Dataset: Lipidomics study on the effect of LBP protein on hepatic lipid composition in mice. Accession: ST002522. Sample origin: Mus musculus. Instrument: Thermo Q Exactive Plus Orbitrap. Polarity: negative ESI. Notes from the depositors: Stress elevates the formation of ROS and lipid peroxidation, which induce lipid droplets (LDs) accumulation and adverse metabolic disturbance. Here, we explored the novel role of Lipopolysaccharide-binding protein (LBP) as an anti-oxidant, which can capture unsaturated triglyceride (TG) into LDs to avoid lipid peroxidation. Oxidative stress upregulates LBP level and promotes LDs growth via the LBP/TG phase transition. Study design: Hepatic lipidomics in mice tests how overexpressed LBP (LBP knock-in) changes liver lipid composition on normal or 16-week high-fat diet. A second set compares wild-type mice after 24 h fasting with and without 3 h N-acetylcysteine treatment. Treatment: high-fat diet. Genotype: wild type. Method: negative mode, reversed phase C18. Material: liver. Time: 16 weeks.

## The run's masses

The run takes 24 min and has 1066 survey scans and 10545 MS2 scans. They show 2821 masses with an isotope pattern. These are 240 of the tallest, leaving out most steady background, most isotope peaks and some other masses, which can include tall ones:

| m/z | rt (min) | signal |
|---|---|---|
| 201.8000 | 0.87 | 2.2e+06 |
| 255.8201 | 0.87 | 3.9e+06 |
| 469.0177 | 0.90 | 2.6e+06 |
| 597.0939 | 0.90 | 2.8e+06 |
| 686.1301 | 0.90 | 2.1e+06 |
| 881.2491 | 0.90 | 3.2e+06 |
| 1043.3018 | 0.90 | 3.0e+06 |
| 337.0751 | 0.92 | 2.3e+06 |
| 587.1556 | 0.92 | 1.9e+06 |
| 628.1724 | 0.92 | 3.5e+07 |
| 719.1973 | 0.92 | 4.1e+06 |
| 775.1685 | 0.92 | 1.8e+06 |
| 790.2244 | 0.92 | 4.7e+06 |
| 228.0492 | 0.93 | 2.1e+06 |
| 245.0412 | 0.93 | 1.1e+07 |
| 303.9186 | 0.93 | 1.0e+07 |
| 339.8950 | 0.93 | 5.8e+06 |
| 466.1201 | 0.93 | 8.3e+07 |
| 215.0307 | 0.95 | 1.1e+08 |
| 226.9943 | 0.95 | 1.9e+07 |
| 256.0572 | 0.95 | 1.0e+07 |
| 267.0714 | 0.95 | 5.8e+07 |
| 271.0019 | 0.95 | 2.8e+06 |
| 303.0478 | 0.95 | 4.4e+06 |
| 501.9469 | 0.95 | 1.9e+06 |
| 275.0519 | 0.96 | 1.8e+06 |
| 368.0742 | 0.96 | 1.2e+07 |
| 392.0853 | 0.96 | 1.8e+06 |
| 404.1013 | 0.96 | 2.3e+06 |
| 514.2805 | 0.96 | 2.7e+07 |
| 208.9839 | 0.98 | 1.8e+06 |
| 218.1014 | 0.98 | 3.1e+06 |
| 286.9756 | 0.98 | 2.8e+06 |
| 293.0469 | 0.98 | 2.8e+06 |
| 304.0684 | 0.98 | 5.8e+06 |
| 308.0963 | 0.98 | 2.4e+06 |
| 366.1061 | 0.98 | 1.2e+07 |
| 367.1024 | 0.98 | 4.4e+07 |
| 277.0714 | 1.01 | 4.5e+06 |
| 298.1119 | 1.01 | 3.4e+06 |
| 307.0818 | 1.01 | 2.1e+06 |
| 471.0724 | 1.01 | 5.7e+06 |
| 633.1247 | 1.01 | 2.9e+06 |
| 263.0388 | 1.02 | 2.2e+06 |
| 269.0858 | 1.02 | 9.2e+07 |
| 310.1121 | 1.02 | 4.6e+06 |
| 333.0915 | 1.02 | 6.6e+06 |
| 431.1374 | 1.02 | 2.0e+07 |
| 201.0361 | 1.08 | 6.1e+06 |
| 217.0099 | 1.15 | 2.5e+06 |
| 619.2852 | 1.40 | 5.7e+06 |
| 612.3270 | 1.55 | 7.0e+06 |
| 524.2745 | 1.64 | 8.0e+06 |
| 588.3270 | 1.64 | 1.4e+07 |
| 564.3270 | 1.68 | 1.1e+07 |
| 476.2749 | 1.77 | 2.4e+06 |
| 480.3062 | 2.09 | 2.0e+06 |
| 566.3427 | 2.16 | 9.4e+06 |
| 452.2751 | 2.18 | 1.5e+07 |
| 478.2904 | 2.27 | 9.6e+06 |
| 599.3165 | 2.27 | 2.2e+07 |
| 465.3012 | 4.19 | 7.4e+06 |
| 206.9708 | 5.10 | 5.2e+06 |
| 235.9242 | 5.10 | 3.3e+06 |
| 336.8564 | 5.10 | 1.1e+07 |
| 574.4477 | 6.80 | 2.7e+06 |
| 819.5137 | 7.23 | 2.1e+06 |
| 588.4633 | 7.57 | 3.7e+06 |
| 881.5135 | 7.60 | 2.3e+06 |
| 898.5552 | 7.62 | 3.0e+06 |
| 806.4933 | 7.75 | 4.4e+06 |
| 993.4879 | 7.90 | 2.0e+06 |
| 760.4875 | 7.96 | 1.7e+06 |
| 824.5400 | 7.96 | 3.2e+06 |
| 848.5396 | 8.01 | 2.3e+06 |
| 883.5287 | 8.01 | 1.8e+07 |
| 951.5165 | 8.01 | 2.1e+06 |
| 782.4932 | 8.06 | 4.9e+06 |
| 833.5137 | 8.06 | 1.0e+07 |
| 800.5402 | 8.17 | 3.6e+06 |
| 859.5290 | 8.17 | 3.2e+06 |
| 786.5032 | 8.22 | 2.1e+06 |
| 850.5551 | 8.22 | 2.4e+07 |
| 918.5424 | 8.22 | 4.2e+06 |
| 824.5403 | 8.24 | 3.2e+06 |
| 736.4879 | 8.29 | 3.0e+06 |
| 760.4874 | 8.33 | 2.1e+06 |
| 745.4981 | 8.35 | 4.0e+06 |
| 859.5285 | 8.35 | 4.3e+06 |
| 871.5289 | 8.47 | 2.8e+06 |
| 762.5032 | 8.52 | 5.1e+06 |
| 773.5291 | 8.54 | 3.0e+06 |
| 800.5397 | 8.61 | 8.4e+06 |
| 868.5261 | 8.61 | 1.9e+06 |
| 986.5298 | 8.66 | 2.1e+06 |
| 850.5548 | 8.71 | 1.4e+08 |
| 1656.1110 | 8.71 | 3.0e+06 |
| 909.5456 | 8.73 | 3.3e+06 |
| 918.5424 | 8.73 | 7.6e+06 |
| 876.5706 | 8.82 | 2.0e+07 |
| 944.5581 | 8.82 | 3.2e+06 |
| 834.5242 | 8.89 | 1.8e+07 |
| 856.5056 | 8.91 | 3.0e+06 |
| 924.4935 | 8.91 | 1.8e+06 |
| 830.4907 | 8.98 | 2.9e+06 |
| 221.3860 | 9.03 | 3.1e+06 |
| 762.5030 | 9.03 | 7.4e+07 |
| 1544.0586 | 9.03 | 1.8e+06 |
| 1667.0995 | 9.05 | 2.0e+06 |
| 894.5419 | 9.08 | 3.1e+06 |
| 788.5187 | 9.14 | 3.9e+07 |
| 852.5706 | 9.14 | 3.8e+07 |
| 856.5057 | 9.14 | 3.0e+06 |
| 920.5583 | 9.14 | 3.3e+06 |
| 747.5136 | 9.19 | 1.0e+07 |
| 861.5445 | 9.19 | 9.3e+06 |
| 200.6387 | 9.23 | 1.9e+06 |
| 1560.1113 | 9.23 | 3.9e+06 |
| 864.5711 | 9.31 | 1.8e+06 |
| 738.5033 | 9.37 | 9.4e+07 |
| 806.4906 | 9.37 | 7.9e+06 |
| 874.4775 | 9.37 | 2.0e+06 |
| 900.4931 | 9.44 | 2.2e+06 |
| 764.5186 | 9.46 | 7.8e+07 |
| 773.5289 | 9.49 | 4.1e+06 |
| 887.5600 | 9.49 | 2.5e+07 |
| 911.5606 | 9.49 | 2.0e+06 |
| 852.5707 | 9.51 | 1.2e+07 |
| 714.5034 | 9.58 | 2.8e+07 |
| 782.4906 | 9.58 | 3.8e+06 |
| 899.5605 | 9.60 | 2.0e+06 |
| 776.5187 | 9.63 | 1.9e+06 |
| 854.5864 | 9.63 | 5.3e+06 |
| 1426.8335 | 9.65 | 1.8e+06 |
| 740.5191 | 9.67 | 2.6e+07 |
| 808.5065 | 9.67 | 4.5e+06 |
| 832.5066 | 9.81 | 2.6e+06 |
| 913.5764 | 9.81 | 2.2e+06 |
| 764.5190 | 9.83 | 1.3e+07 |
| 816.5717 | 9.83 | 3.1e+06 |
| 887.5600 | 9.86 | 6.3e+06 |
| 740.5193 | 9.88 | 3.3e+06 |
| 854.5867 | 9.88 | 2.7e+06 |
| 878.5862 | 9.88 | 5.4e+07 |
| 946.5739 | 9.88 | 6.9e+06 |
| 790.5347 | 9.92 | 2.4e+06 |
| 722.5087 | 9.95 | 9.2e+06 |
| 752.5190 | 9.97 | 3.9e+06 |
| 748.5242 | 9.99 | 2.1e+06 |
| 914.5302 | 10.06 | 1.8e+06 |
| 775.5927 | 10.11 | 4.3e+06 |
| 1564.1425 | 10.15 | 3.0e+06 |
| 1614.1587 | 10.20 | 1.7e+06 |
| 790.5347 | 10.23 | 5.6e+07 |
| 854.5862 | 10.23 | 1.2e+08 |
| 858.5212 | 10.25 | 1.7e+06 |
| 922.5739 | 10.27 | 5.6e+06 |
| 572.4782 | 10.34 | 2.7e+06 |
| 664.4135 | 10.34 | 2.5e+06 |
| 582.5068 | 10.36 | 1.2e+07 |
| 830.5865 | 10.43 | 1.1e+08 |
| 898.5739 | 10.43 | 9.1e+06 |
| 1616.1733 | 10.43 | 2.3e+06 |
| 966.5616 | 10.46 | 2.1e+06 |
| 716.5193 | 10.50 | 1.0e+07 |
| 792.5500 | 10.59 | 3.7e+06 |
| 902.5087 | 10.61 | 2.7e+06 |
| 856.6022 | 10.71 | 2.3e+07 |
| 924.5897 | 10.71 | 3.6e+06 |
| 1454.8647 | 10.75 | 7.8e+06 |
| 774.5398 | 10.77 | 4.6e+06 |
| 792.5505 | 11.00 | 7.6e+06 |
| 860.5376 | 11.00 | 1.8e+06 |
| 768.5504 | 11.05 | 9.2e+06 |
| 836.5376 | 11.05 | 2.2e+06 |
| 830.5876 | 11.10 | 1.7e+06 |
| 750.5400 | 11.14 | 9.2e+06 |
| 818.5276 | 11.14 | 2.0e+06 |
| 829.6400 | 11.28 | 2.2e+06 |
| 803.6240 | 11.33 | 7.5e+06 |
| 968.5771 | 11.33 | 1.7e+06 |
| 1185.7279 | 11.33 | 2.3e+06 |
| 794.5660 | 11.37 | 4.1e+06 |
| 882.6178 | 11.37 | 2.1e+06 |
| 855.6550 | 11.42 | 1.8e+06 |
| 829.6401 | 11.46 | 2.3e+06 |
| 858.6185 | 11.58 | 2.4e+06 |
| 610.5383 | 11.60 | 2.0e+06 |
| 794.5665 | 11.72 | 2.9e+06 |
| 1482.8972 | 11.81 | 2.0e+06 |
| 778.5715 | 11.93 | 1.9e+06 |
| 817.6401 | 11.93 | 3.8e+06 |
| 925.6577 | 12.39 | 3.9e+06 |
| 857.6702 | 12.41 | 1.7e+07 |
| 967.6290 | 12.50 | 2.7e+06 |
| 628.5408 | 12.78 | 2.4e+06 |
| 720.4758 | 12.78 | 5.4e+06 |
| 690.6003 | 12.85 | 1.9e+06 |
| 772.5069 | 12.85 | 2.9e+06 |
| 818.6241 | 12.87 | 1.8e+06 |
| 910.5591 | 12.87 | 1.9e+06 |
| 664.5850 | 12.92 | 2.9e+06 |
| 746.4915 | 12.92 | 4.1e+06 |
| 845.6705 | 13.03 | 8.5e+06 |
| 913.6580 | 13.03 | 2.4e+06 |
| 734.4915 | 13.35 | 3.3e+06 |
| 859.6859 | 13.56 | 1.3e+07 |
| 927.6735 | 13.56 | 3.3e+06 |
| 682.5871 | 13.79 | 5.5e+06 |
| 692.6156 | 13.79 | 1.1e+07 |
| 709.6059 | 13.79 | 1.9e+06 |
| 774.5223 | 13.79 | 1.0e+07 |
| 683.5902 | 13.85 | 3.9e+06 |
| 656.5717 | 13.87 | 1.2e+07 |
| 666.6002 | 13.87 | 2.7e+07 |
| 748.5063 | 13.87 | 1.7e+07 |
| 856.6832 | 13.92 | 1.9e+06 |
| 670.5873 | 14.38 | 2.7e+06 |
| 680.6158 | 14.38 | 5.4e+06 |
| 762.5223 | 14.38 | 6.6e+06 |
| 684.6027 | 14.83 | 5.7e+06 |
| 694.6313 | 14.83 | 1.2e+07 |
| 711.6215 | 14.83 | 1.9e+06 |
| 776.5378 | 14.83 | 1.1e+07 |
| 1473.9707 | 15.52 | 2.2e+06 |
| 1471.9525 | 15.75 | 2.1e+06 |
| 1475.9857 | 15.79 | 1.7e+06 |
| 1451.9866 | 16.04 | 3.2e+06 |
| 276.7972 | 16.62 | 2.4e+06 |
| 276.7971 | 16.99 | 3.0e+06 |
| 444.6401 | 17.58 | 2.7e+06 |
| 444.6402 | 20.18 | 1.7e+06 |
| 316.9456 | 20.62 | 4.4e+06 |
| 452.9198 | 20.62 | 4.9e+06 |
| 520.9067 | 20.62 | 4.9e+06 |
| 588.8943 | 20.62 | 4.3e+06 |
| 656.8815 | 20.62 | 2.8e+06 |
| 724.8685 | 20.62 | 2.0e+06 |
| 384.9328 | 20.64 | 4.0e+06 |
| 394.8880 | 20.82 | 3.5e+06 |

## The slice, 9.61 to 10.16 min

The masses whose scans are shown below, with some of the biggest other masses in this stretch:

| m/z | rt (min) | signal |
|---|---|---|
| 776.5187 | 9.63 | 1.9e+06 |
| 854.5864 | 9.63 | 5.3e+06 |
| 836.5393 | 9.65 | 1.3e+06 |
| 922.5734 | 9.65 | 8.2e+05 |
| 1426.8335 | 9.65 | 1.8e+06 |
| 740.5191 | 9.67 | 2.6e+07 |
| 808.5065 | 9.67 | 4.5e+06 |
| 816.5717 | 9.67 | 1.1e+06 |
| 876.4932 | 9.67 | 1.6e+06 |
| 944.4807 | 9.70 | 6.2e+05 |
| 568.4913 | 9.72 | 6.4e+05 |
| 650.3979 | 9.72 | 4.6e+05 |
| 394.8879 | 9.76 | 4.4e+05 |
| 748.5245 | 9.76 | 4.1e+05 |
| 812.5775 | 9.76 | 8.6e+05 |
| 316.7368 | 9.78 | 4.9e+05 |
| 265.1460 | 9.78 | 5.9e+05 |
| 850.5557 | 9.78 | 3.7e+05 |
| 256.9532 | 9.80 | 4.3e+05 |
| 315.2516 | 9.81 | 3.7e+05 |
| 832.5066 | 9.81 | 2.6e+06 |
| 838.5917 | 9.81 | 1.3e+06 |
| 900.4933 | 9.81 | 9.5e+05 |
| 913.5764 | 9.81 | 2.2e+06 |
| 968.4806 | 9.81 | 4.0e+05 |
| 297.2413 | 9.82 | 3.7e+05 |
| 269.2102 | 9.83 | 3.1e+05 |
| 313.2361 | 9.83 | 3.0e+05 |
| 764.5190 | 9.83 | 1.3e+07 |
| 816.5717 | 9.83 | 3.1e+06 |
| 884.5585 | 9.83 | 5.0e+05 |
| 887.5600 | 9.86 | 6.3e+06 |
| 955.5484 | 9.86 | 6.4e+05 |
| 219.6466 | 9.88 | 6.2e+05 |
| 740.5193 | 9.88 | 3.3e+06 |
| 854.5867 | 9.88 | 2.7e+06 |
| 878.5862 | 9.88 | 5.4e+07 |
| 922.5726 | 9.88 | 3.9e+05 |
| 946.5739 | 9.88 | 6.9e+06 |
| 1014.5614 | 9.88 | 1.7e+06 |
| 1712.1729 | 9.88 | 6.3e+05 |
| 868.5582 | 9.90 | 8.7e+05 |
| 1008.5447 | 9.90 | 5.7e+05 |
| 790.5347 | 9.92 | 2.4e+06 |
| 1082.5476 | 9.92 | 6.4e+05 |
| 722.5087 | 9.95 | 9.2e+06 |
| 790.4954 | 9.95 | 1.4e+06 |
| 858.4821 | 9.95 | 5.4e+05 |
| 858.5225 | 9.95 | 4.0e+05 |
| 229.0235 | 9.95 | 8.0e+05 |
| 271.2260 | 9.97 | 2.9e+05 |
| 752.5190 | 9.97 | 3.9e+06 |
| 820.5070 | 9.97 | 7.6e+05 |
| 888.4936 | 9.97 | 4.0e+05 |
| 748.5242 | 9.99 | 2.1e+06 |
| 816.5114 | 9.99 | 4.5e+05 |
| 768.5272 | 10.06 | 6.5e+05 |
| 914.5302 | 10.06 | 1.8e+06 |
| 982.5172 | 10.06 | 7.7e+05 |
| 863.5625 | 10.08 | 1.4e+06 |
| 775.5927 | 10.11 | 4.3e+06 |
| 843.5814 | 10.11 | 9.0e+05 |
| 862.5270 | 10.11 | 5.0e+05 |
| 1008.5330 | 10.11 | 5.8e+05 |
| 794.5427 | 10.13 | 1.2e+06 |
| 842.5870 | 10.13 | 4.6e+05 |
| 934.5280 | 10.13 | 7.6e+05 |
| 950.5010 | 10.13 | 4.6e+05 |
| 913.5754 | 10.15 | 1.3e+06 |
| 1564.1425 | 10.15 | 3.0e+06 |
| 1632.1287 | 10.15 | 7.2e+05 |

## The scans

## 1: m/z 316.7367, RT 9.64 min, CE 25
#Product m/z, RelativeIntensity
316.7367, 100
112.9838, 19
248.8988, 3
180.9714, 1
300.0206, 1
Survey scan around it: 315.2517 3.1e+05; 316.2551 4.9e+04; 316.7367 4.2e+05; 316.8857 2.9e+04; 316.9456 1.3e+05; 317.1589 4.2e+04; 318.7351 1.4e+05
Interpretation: Likely inorganic or metal-containing ion. (p = 0.80)

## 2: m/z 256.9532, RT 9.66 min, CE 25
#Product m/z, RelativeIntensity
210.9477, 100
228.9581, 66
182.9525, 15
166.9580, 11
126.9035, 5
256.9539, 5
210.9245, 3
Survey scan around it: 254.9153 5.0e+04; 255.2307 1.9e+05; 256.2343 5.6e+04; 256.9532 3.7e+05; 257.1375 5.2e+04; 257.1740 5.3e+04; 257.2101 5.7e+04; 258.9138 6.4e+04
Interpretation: Likely inorganic or metal-containing ion. (p = 0.80)

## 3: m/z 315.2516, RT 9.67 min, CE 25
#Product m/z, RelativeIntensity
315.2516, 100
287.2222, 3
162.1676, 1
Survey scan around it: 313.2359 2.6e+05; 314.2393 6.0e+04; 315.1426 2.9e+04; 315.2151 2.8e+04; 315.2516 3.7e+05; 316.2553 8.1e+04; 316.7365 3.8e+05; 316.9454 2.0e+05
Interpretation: The ion is C18H35O4-. A better scan would help confirm this.

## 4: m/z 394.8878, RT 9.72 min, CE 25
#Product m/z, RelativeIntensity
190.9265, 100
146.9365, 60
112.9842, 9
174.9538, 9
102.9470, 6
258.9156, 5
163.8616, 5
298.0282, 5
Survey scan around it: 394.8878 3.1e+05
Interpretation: Likely inorganic or metal-containing ion. (p = 0.80)

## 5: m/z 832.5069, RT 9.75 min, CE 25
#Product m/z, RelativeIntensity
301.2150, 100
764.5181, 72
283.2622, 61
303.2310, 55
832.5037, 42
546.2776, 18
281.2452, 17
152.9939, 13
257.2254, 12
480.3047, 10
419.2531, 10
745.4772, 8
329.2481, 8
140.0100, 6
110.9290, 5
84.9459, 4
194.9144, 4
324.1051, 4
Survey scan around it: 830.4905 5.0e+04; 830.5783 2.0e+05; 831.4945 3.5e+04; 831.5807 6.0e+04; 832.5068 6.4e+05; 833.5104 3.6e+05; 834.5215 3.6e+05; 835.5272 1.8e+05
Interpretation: Probably PE 38:5, C43H76NO8P, as [M-H+HCOONa]-. Another ion of the same compound would help confirm this. (p = 0.89).
Peak formulas, by exact mass: 257.2254 = C19H29-; 283.2622 = C18H35O2-; 301.2150 = C20H29O2-; 303.2310 = C20H31O2-; 546.2776 = C24H46NNaO9P-; 745.4772 = C43H70O8P-; 764.5181 = C43H75NO8P- loss of CHNaO2; 832.5037 = C44H76NNaO10P- (precursor)

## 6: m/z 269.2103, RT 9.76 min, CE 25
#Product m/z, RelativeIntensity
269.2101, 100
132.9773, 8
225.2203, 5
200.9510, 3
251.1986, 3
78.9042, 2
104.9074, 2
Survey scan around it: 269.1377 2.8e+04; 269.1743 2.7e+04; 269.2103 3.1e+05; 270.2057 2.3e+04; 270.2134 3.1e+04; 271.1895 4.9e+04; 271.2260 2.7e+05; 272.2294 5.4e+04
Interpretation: The ion is C16H29O3-. A better scan would help confirm this.

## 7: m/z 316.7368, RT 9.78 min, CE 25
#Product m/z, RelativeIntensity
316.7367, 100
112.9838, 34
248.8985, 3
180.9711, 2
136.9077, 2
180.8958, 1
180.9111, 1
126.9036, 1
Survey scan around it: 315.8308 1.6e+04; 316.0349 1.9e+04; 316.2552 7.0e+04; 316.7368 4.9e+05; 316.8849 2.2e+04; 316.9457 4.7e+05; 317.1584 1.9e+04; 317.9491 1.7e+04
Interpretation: Likely inorganic or metal-containing ion. (p = 0.80) The spectrum may be mixed.

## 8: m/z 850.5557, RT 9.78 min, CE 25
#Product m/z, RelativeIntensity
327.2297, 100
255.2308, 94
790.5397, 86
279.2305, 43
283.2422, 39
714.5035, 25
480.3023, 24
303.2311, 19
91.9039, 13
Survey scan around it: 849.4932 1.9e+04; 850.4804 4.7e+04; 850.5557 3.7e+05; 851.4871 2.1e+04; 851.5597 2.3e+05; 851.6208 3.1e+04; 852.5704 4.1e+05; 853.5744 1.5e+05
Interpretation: Lipid PC 38:6 (C46H80NO8P, [M+HCOO]-); chains and positions are not fixed. (p = 0.91).
Peak formulas, by exact mass: 255.2308 = C16H31O2-; 279.2305 = C18H31O2-; 303.2311 = C20H31O2-; 327.2297 = C22H31O2-

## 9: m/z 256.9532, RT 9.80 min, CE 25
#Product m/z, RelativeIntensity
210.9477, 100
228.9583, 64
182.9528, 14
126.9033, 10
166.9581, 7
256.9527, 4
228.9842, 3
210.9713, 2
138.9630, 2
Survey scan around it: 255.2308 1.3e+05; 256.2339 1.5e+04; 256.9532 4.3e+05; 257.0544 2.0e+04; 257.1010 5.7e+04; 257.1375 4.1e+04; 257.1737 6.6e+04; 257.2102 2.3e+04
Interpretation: Likely inorganic or metal-containing ion. (p = 0.80)

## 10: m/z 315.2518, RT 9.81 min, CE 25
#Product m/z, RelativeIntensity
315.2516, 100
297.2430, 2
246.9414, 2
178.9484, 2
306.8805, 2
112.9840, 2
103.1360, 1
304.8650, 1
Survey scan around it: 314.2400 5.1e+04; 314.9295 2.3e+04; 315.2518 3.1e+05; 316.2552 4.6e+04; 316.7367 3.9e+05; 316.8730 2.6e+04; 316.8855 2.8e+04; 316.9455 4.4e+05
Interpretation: The ion is C18H35O4-. A better scan would help confirm this.

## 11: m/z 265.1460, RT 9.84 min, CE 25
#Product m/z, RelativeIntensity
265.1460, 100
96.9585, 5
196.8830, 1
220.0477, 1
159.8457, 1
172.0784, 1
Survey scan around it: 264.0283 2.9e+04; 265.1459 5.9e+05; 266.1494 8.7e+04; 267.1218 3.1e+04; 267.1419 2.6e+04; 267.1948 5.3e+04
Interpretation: Likely inorganic or metal-containing ion. A better scan would help confirm this. (p = 0.78)

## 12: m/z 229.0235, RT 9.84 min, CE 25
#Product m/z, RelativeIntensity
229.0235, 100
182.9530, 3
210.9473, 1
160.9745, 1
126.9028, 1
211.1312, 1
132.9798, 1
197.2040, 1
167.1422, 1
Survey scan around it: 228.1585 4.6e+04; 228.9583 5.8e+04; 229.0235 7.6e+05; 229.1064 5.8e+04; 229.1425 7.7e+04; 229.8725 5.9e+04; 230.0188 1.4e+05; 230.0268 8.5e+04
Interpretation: Likely inorganic or metal-containing ion. (p = 0.80)

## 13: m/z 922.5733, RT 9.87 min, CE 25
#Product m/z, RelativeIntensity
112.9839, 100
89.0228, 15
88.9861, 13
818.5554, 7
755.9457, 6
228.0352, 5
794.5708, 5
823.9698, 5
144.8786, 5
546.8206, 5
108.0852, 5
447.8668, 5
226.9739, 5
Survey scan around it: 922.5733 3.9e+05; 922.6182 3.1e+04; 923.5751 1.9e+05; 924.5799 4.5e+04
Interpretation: Ion formula probably C48H86NNaO12P-. Another ion of the same compound would help confirm this. (p = 0.58).
Peak formulas, by exact mass: 89.0228 = C3H5O3-; 112.9839 = C2H2NaO4-; 228.0352 = C5H10NO9-

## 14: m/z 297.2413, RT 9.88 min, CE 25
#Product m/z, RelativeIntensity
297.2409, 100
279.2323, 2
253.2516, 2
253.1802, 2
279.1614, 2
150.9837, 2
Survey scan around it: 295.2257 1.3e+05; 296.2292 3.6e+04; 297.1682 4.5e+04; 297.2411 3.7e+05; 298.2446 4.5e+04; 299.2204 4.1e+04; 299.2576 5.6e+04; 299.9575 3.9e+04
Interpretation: Ion formula probably C18H33O3-.

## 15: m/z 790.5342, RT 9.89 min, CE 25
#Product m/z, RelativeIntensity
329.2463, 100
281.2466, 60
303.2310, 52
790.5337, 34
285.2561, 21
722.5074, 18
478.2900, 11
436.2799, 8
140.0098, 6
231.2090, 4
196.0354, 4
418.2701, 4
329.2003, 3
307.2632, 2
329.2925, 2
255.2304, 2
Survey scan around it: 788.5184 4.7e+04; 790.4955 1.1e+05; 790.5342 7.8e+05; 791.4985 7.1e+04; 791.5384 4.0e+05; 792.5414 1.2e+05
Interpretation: [M-H]- of PE 18:1_22:5, C45H78NO8P (rule-based lipid annotation).
Peak formulas, by exact mass: 140.0098 = C2H7NO4P-; 281.2466 = C18H33O2-; 285.2561 = C21H33-; 303.2310 = C20H31O2-; 329.2463 = C22H33O2-; 436.2799 = C21H43NO6P-; 478.2900 = C23H45NO7P-; 722.5074 = C41H73NO7P- loss of C4H4O; 790.5337 = C45H77NO8P- (precursor)

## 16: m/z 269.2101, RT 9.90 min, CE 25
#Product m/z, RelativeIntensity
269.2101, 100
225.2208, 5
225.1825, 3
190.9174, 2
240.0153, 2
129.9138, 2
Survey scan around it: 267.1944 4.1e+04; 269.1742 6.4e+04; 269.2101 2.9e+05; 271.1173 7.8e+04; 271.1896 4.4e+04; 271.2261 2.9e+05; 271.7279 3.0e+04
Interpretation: Ion formula probably C16H29O3-.

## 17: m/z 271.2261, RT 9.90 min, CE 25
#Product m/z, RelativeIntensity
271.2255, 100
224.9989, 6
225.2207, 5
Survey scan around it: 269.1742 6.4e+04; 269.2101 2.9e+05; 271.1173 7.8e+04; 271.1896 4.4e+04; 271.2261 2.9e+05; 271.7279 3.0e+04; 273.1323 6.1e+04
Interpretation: The ion is C16H31O3-. A better scan would help confirm this.

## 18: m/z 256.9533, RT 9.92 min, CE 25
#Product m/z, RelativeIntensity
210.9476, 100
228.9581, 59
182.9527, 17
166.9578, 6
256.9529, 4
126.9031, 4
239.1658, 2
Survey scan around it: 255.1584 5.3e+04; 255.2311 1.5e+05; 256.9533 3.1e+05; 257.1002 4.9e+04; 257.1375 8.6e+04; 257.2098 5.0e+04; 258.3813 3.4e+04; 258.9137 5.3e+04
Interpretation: Likely inorganic or metal-containing ion. (p = 0.80)

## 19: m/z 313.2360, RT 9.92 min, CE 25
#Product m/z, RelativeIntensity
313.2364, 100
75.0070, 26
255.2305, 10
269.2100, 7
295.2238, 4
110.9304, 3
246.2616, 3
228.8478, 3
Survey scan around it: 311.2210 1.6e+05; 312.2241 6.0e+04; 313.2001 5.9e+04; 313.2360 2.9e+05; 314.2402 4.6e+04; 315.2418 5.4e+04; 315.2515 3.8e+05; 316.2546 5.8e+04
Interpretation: Likely formula C18H34O4 ([M-H]-, ion C18H33O4-).

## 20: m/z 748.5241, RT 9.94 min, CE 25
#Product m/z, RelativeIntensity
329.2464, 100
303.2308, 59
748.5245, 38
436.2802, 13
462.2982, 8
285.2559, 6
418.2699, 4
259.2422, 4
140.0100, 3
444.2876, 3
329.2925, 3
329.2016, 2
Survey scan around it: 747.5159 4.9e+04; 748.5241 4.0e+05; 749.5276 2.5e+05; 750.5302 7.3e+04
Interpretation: The ion is C43H75NO7P-. (p = 1.00). Likely class: Glycerophospholipids.
Peak formulas, by exact mass: 285.2559 = C21H33-; 303.2308 = C20H31O2-; 329.2464 = C22H33O2-; 418.2699 = C21H41NO5P-; 436.2802 = C21H43NO6P-; 748.5245 = C43H75NO7P- (precursor)

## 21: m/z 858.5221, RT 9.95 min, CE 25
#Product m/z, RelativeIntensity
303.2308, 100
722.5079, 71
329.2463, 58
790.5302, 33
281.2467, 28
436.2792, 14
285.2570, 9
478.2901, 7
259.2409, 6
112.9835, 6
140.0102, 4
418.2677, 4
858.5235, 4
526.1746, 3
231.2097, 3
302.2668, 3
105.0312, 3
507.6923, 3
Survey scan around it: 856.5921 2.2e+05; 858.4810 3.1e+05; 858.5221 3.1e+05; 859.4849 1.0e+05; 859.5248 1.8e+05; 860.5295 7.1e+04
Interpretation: Elutes with scan 15, and the two masses fit one molecule, C45H78NO8P, as [M-H]- there and [M-H+HCOONa]- here. Probably PE 40:6, C45H78NO8P, as [M-H+HCOONa]-. Another ion of the same compound would help confirm this. (p = 0.75).
Peak formulas, by exact mass: 259.2409 = C19H31-; 281.2467 = C18H33O2-; 285.2570 = C21H33-; 303.2308 = C20H31O2-; 329.2463 = C22H33O2-; 722.5079 = C41H73NO7P- loss of C5H5NaO3; 858.5235 = C46H78NNaO10P- (precursor)

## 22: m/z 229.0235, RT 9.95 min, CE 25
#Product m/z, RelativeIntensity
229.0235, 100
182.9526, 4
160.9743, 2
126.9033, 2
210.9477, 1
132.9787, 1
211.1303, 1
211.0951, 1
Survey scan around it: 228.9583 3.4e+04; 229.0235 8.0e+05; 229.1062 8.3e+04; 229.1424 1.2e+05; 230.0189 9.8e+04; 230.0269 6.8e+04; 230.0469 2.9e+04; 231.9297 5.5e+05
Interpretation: Likely inorganic or metal-containing ion. (p = 0.80)

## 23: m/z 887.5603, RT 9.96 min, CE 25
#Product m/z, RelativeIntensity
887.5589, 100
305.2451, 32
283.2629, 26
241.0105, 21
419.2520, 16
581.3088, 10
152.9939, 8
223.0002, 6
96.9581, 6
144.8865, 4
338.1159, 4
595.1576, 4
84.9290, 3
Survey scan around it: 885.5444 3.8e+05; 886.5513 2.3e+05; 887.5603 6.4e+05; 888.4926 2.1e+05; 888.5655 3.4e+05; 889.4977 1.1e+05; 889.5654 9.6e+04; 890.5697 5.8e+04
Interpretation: phosphatidylinositol; PI 18:0_20:3; C47H85O13P; [M-H]-.
Peak formulas, by exact mass: 152.9939 = C3H6O5P-; 223.0002 = C6H8O7P-; 241.0105 = C6H10O8P-; 283.2629 = C18H35O2-; 887.5589 = C47H84O13P- (precursor)

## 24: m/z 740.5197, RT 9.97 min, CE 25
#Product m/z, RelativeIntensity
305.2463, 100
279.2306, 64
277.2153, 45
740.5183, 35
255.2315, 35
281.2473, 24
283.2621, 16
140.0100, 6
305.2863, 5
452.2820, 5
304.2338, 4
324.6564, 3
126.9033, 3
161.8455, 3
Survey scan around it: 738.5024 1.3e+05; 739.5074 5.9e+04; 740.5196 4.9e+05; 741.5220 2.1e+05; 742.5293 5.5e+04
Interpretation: PE 36:3, C41H76NO8P, [M-H]-; phosphatidylethanolamine by its class-specific fragments.
Peak formulas, by exact mass: 140.0100 = C2H7NO4P-; 255.2315 = C16H31O2-; 277.2153 = C18H29O2-; 279.2306 = C18H31O2-; 281.2473 = C18H33O2-; 283.2621 = C18H35O2-; 305.2463 = C20H33O2-; 740.5183 = C41H75NO8P- (precursor)

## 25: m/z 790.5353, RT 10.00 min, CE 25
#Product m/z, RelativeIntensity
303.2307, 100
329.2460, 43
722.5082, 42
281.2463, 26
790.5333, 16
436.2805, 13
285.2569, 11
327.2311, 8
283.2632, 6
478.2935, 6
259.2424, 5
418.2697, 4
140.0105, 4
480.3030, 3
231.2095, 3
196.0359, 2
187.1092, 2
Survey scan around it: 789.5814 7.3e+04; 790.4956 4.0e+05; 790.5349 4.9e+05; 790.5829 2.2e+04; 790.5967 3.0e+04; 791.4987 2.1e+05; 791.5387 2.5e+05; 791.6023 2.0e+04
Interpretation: Level 3: PE 18:1_22:5 | C45H78NO8P | [M-H]-.
Peak formulas, by exact mass: 281.2463 = C18H33O2-; 285.2569 = C21H33-; 303.2307 = C20H31O2-; 327.2311 = C22H31O2-; 329.2460 = C22H33O2-; 418.2697 = C21H41NO5P-; 436.2805 = C21H43NO6P-; 722.5082 = C41H73NO7P- loss of C4H4O; 790.5333 = C45H77NO8P- (precursor)

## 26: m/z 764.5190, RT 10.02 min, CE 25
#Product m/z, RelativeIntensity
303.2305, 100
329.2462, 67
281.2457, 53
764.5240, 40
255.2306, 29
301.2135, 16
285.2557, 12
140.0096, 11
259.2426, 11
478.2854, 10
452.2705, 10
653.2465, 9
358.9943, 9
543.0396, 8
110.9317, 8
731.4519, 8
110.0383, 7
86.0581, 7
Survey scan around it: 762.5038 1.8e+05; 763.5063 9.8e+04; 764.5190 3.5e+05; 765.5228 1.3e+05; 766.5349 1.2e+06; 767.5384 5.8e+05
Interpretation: This mass peaks at the same time as that of scan 5, and the two masses fit one molecule, C43H76NO8P, as [M-H+HCOONa]- there and [M-H]- here. phosphatidylethanolamine; PE 38:5; C43H76NO8P; [M-H]-.
Peak formulas, by exact mass: 140.0096 = C6H4O4-•; 255.2306 = C16H31O2-; 281.2457 = C18H33O2-; 285.2557 = C21H33-; 303.2305 = C20H31O2-; 329.2462 = C22H33O2-; 764.5240 = C43H75NO8P- (precursor)

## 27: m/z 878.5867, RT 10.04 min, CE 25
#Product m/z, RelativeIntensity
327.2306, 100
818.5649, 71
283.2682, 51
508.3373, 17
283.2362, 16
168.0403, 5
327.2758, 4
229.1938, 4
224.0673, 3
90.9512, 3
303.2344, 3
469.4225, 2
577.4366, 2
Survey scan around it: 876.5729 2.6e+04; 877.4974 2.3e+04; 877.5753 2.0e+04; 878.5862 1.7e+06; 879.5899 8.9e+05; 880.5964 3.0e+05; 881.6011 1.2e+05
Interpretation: Likely formula C48H84NO8P ([M+HCOO]-, ion C49H85NO10P-). (p = 0.97).
Peak formulas, by exact mass: 327.2306 = C22H31O2-; 508.3373 = C25H51NO7P-; 818.5649 = C47H81NO8P- loss of C2H4O2

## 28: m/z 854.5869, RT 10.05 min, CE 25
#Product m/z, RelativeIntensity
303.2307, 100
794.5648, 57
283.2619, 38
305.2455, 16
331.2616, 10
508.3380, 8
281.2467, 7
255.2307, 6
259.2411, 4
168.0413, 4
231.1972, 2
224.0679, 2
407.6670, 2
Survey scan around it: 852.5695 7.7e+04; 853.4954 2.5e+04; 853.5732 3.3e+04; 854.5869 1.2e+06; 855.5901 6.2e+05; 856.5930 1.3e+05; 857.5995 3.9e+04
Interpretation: The fragments point to phosphatidylcholine: PC 18:0_20:4, C46H84NO8P, [M+HCOO]-.
Peak formulas, by exact mass: 255.2307 = C16H31O2-; 281.2467 = C18H33O2-; 283.2619 = C18H35O2-; 303.2307 = C20H31O2-; 305.2455 = C20H33O2-; 331.2616 = C22H35O2-; 508.3380 = C25H51NO7P-; 794.5648 = C45H81NO8P- loss of C2H4O2

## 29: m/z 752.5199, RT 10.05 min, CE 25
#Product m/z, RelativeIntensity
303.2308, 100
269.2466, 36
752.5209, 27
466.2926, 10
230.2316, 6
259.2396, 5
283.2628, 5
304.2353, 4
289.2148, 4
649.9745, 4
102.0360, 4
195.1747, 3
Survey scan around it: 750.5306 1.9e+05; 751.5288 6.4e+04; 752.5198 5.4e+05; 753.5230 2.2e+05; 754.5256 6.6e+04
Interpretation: Likely formula C42H76NO8P ([M-H]-, ion C42H75NO8P-). (p = 0.98).
Peak formulas, by exact mass: 269.2466 = C17H33O2-; 283.2628 = C18H35O2-; 289.2148 = C19H29O2-; 303.2308 = C20H31O2-; 752.5209 = C42H75NO8P- (precursor)

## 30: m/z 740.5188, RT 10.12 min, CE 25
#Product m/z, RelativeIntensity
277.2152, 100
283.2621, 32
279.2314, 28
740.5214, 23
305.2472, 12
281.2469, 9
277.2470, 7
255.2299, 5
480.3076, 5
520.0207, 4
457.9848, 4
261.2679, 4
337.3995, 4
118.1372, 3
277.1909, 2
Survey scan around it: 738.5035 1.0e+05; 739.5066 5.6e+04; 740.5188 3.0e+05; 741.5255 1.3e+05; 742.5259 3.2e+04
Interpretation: Likely formula C41H76NO8P ([M-H]-, ion C41H75NO8P-). (p = 0.98). Likely class: Glycerophospholipids.
Peak formulas, by exact mass: 277.2152 = C18H29O2-; 279.2314 = C18H31O2-; 281.2469 = C18H33O2-; 283.2621 = C18H35O2-; 305.2472 = C20H33O2-; 740.5214 = C41H75NO8P- (precursor)

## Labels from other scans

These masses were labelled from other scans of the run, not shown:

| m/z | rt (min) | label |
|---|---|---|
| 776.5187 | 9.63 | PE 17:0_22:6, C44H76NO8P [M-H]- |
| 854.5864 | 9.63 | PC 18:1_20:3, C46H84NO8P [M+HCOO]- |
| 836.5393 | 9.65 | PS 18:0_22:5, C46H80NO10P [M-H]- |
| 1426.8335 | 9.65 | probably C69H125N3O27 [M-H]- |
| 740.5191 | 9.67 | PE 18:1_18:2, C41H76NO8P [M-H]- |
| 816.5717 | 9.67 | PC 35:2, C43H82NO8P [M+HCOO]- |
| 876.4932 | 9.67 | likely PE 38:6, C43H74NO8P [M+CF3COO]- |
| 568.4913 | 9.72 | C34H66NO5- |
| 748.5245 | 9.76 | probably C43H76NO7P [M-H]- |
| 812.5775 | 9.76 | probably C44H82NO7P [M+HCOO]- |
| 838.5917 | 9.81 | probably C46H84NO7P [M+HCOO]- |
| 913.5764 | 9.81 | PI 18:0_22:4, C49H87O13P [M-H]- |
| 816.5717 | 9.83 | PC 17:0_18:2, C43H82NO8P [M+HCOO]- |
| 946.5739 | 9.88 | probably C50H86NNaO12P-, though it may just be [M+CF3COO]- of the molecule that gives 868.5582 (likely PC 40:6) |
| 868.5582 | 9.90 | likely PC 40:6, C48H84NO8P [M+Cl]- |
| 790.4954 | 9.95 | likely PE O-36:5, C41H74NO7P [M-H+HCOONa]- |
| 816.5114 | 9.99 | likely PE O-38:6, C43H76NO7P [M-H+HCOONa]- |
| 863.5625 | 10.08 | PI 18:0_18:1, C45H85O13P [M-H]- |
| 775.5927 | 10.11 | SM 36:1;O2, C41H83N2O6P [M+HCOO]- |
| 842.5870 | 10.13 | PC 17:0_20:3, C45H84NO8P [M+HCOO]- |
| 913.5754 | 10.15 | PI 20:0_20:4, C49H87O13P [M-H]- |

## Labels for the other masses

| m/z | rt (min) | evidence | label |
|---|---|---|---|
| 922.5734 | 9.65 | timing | probably [M+HCOO+HCOONa]- of the molecule that gives 854.5864 (PC 18:1_20:3) |
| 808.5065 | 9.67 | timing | probably [M-H+HCOONa]- of the molecule that gives 740.5191 (PE 18:1_18:2) |
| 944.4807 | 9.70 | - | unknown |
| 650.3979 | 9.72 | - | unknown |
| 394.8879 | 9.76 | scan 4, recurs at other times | probably an inorganic or metal-containing ion (perhaps background, or a peak's tail) |
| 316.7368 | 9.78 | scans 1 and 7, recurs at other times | probably an inorganic or metal-containing ion (perhaps background, or a peak's tail) |
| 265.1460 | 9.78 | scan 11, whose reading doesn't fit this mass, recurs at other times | unknown (perhaps background, or a peak's tail) |
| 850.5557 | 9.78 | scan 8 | PC 38:6, C46H80NO8P [M+HCOO]- |
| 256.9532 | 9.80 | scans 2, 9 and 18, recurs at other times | probably an inorganic or metal-containing ion (perhaps background, or a peak's tail) |
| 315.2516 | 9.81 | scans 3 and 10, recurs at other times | probably C18H35O4- (perhaps background, or a peak's tail) |
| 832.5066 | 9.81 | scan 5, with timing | probably [M-H+HCOONa]- of the molecule that gives 764.5190 (PE 38:5) |
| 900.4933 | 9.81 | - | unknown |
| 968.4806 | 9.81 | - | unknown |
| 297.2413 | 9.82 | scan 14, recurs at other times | tentatively C18H33O3- (perhaps background, or a peak's tail) |
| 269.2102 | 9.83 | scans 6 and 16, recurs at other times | probably C16H29O3- (perhaps background, or a peak's tail) |
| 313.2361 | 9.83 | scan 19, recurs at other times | probably C18H34O4 [M-H]- (perhaps background, or a peak's tail) |
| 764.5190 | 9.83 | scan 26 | PE 38:5, C43H76NO8P [M-H]- |
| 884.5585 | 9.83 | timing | probably [M+HCOO+HCOONa]- of the molecule that gives 816.5717 (PC 17:0_18:2) |
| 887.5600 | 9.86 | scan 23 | PI 18:0_20:3, C47H85O13P [M-H]- |
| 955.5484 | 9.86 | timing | probably [M-H+HCOONa]- of the molecule that gives 887.5600 (PI 18:0_20:3) |
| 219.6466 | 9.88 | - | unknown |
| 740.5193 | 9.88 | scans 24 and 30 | PE 36:3, C41H76NO8P [M-H]- |
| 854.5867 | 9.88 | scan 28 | PC 18:0_20:4, C46H84NO8P [M+HCOO]- |
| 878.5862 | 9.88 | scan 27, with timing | probably [M+HCOO]- of the molecule that gives 868.5582 (likely PC 40:6) |
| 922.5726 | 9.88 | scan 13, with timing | probably [M+HCOO+HCOONa]- of the molecule that gives 854.5867 (PC 18:0_20:4) |
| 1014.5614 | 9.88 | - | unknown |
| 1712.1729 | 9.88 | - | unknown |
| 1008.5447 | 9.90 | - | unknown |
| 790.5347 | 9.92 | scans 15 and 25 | PE 18:1_22:5, C45H78NO8P [M-H]- |
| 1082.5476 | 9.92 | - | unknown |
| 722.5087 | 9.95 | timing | probably [M-H]- of the molecule that gives 790.4954 (likely PE O-36:5) |
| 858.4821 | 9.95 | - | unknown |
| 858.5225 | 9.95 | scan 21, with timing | probably [M-H+HCOONa]- of the molecule that gives 790.5347 (PE 18:1_22:5) |
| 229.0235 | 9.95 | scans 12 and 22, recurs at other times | probably an inorganic or metal-containing ion (perhaps background, or a peak's tail) |
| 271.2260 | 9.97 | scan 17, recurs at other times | probably C16H31O3- (perhaps background, or a peak's tail) |
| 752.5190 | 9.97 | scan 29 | probably C42H76NO8P [M-H]- |
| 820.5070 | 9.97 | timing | probably [M-H+HCOONa]- of the molecule that gives 752.5190 (C42H76NO8P) |
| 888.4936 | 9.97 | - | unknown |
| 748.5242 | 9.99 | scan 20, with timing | probably [M-H]- of the molecule that gives 816.5114 (likely PE O-38:6) |
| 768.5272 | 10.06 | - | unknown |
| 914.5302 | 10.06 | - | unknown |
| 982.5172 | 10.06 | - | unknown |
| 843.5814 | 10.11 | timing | probably [M+HCOO+HCOONa]- of the molecule that gives 775.5927 (SM 36:1;O2) |
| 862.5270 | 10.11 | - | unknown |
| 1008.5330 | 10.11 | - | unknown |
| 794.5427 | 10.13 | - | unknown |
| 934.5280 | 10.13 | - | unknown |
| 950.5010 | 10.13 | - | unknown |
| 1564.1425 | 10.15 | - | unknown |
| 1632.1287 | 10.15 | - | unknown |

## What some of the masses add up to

- At 9.63 min, 2 masses probably come from one molecule, PC 18:1_20:3 (C46H84NO8P): 854.5864 [M+HCOO]- and 922.5734 [M+HCOO+HCOONa]-.
- At 9.67 min, 2 masses probably come from one molecule, PE 18:1_18:2 (C41H76NO8P): 740.5191 [M-H]- and 808.5065 [M-H+HCOONa]-.
- At 9.83 min, 2 masses probably come from one molecule, PE 38:5 (C43H76NO8P): 764.5190 [M-H]- and 832.5066 [M-H+HCOONa]-.
- At 9.83 min, 2 masses probably come from one molecule, PC 17:0_18:2 (C43H82NO8P): 816.5717 [M+HCOO]- and 884.5585 [M+HCOO+HCOONa]-.
- At 9.86 min, 2 masses probably come from one molecule, PI 18:0_20:3 (C47H85O13P): 887.5600 [M-H]- and 955.5484 [M-H+HCOONa]-.
- At 9.88 min, 2 masses probably come from one molecule, PC 18:0_20:4 (C46H84NO8P): 854.5867 [M+HCOO]- and 922.5726 [M+HCOO+HCOONa]-.
- At 9.90 min, 2 masses probably come from one molecule, likely PC 40:6 (C48H84NO8P): 868.5582 [M+Cl]- and 878.5862 [M+HCOO]-.
- At 9.92 min, 2 masses probably come from one molecule, PE 18:1_22:5 (C45H78NO8P): 790.5347 [M-H]- and 858.5225 [M-H+HCOONa]-.
- At 9.95 min, 2 masses probably come from one molecule, likely PE O-36:5 (C41H74NO7P): 790.4954 [M-H+HCOONa]- and 722.5087 [M-H]-.
- At 9.97 min, 2 masses probably come from one molecule, C42H76NO8P: 752.5190 [M-H]- and 820.5070 [M-H+HCOONa]-.
- At 9.99 min, 2 masses probably come from one molecule, likely PE O-38:6 (C43H76NO7P): 816.5114 [M-H+HCOONa]- and 748.5242 [M-H]-.
- At 10.11 min, 2 masses probably come from one molecule, SM 36:1;O2 (C41H83N2O6P): 775.5927 [M+HCOO]- and 843.5814 [M+HCOO+HCOONa]-.